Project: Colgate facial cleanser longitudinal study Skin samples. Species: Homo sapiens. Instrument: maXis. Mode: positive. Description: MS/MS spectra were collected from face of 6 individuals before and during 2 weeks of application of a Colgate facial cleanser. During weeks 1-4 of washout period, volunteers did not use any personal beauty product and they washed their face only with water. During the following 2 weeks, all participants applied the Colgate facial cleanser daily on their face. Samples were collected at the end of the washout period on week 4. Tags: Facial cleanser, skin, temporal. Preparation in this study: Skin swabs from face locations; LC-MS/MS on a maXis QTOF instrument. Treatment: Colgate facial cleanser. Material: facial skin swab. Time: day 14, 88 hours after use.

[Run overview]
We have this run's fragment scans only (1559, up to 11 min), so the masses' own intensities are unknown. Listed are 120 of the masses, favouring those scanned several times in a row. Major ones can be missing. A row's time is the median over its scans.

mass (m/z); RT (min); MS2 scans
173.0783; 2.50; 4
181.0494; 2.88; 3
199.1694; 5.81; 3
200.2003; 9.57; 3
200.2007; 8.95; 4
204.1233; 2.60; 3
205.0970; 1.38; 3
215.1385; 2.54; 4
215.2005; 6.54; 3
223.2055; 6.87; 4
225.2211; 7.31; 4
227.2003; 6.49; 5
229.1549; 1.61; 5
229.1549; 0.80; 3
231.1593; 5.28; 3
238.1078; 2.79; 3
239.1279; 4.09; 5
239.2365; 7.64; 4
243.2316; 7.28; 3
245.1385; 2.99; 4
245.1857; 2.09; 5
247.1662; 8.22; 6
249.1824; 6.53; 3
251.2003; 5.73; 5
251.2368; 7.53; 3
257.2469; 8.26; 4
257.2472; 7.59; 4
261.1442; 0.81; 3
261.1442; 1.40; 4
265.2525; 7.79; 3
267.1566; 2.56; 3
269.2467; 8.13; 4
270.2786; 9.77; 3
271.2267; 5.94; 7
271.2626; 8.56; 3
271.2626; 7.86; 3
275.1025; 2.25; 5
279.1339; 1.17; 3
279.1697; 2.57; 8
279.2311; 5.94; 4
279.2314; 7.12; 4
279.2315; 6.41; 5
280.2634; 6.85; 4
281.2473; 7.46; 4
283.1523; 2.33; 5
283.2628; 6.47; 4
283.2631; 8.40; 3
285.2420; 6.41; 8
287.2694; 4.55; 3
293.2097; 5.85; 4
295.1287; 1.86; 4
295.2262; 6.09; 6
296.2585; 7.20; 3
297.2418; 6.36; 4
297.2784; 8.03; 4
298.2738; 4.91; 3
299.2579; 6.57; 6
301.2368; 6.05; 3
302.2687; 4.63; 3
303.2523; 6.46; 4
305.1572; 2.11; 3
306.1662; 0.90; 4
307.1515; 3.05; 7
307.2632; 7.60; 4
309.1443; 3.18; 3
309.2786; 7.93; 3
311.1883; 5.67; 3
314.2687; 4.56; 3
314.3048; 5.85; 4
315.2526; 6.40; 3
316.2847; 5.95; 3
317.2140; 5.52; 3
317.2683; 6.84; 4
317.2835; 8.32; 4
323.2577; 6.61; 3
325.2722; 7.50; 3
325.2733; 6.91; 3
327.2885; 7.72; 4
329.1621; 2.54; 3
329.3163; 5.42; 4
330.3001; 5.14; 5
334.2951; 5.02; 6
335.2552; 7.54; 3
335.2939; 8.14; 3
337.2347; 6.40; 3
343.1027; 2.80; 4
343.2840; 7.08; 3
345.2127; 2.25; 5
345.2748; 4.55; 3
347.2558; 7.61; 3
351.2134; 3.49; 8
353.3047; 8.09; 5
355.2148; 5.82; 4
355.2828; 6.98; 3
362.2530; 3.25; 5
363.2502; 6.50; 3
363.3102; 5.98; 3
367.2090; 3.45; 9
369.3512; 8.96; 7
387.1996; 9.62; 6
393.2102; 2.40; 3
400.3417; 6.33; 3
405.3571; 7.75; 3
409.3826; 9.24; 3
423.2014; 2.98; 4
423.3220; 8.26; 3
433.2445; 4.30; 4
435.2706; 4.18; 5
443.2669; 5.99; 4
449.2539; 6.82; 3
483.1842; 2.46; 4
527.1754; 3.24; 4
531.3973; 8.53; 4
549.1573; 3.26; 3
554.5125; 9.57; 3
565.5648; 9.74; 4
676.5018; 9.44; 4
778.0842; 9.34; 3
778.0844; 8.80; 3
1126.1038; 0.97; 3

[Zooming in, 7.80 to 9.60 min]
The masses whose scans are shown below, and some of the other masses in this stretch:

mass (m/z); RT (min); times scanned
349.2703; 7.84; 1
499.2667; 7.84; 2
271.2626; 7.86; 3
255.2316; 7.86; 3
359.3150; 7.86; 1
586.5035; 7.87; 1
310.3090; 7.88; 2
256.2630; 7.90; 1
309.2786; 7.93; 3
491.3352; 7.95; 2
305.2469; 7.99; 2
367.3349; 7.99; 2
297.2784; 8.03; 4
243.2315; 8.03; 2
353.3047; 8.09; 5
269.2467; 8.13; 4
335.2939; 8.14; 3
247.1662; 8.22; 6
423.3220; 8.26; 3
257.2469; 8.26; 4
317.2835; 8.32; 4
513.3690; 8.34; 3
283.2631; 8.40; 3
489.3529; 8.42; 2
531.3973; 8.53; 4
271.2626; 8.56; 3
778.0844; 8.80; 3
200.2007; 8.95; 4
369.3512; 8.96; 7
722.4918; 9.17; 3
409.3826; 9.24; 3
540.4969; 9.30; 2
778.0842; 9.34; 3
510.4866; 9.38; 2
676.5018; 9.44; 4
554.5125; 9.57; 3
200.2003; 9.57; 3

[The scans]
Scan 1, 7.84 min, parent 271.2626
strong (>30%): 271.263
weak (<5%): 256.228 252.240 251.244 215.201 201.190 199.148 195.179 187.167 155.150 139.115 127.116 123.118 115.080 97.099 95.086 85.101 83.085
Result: Ion C17H35O2+, likely [M+H]+ of C17H34O2; structure open.

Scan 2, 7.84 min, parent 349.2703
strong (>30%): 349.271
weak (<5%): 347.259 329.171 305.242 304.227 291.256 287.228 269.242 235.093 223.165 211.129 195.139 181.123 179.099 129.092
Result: Tentative composition C22H37O3+. A better scan would help confirm this.

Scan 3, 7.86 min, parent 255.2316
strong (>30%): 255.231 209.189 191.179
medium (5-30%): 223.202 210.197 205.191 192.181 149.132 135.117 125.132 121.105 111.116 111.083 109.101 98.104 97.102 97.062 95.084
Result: The ion is C16H31O2+. Confidence 1.00. Likely class: Fatty Acyls.
Peak assignments:
  255.231 precursor
  209.189 C14H25O+ (loss of C2H6O)
  191.179 C14H23+
  135.117 C10H15+
  125.132 C9H17+
  111.116 C8H15+
  109.101 C8H13+
  97.102 C7H13+

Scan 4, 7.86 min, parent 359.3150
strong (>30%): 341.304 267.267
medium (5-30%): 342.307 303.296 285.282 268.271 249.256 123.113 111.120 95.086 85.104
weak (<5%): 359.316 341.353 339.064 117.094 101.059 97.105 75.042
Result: A weak lead: MG 18:0, C21H42O4, [M+H]+. A better scan would help confirm this. Confidence 0.64.
Peak assignments:
  359.316 precursor
  341.304 C21H41O3+ (loss of H2O)
  267.267 C18H35O+ (loss of C3H8O3)
  249.256 C18H33+
  101.059 C5H9O2+
  95.086 C7H11+

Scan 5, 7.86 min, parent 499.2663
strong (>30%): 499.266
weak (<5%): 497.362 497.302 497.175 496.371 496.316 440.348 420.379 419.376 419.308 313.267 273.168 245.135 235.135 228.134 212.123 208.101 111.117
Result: Neutral losses: SO3 to 419.308. Fragments with one fitting formula: 111.117 C8H15+.

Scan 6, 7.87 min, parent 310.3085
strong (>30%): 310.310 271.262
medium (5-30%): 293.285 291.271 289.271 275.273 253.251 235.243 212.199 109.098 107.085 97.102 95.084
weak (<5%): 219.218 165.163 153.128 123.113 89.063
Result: Tentative composition C20H40NO+.

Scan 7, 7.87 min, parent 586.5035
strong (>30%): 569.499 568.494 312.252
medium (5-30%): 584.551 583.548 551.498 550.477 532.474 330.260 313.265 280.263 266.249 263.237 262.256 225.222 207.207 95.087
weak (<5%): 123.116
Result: A weak lead: Cer 34:1;O5, C34H67NO6, [M+H]+. Confidence 0.51.
Peak assignments:
  568.494 C34H66NO5+ (loss of H2O)
  532.474 C34H62NO3+ (loss of 3 H2O)
  312.252 C18H34NO3+
  280.263 C18H34NO+
  266.249 C17H32NO+
  263.237 C18H31O+
  225.222 C15H29O+
  123.116 C9H15+

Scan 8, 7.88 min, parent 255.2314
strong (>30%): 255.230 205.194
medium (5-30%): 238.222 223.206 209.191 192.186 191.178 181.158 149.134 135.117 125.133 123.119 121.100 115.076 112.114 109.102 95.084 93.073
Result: The ion is C16H31O2+. Confidence 1.00. Likely class: Fatty Acyls.
Peak assignments:
  255.230 precursor
  223.206 C15H27O+ (loss of CH4O)
  209.191 C14H25O+ (loss of C2H6O)
  205.194 C15H25+
  191.178 C14H23+
  181.158 C12H21O+ (loss of C4H10O)
  135.117 C10H15+
  125.133 C9H17+
  121.100 C9H13+
  115.076 C6H11O2+
  109.102 C8H13+

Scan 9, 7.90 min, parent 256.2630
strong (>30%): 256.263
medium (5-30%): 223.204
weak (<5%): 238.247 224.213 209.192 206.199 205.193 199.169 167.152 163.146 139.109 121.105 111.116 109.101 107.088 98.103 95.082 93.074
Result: Tentative composition C16H34NO+.

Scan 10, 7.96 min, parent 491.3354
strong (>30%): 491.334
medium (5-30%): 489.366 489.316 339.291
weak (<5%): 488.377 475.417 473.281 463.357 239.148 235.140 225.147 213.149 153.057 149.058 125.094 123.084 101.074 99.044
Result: No confident match or formula.

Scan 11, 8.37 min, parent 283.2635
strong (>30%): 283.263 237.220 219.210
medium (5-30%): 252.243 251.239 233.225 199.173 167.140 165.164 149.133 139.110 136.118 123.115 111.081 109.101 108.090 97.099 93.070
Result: The ion is C18H35O2+. Confidence 0.92.
Peak assignments:
  283.263 precursor
  237.220 C16H29O+ (loss of C2H6O)
  233.225 C17H29+
  219.210 C16H27+
  165.164 C12H21+
  149.133 C11H17+
  139.110 C9H15O+
  111.081 C7H11O+
  109.101 C8H13+
  93.070 C7H9+

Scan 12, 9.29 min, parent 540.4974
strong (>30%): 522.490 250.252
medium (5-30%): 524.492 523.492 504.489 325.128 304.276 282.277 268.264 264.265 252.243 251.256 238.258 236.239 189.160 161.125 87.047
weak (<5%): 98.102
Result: The ion is C33H66NO4+. Confidence 1.00.
Peak assignments:
  522.490 C33H64NO3+ (loss of H2O)
  282.277 C18H36NO+
  268.264 C17H34NO+
  250.252 C17H32N+
  236.239 C16H30N+

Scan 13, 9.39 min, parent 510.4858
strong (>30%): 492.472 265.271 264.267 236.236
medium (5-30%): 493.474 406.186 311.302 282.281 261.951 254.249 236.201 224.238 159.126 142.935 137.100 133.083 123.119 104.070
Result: [M+H]+ of Cer 32:1;O2, C32H63NO3 (rule-based lipid annotation).
Peak assignments:
  264.267 C18H34N+
  254.249 C16H32NO+
  236.236 C16H30N+
  236.201 C15H26NO+
  224.238 C15H30N+
  104.070 C4H10NO2+

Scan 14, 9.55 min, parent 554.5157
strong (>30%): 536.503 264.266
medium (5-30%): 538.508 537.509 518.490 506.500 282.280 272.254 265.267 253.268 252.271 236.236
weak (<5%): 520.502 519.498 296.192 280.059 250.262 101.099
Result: Ion C34H68NO4+, likely [M+H]+ of C34H67NO4; structure open. Confidence 0.97.
Peak assignments:
  536.503 C34H66NO3+ (loss of H2O)
  518.490 C34H64NO2+ (loss of 2 H2O)
  282.280 C18H36NO+
  264.266 C18H34N+
  236.236 C16H30N+

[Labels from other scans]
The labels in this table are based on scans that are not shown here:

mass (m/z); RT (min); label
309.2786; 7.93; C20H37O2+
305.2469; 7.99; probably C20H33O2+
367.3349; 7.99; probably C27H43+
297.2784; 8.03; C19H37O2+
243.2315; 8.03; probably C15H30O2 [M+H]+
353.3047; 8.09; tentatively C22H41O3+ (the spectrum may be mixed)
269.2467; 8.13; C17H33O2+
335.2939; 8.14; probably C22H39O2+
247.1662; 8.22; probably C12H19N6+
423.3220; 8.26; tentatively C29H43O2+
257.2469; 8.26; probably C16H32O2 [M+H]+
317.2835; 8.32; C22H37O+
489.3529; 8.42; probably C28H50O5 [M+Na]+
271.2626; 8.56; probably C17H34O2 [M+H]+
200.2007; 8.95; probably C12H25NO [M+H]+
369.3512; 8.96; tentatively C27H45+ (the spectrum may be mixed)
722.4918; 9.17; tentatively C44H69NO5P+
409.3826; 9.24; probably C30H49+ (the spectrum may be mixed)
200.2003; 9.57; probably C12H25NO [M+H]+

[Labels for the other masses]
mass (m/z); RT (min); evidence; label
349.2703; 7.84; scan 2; tentatively C22H37O3+
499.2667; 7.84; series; likely a PEG-type polymer or detergent, in a series with steps of C2H4O
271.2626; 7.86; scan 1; probably C17H34O2 [M+H]+
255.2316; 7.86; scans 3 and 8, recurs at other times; C16H31O2+ (perhaps background, or a peak's tail)
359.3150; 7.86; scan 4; tentatively MG 18:0, C21H42O4 [M+H]+
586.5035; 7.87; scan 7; tentatively Cer 34:1;O5, C34H67NO6 [M+H]+
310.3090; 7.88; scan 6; tentatively C20H40NO+
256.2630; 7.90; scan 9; tentatively C16H34NO+
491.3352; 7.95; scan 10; no label
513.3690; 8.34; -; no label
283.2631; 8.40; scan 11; C18H35O2+
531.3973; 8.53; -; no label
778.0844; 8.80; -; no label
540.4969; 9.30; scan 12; C33H66NO4+
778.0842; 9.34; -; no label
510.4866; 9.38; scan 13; Cer 32:1;O2, C32H63NO3 [M+H]+
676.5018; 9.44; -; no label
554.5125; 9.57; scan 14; probably C34H67NO4 [M+H]+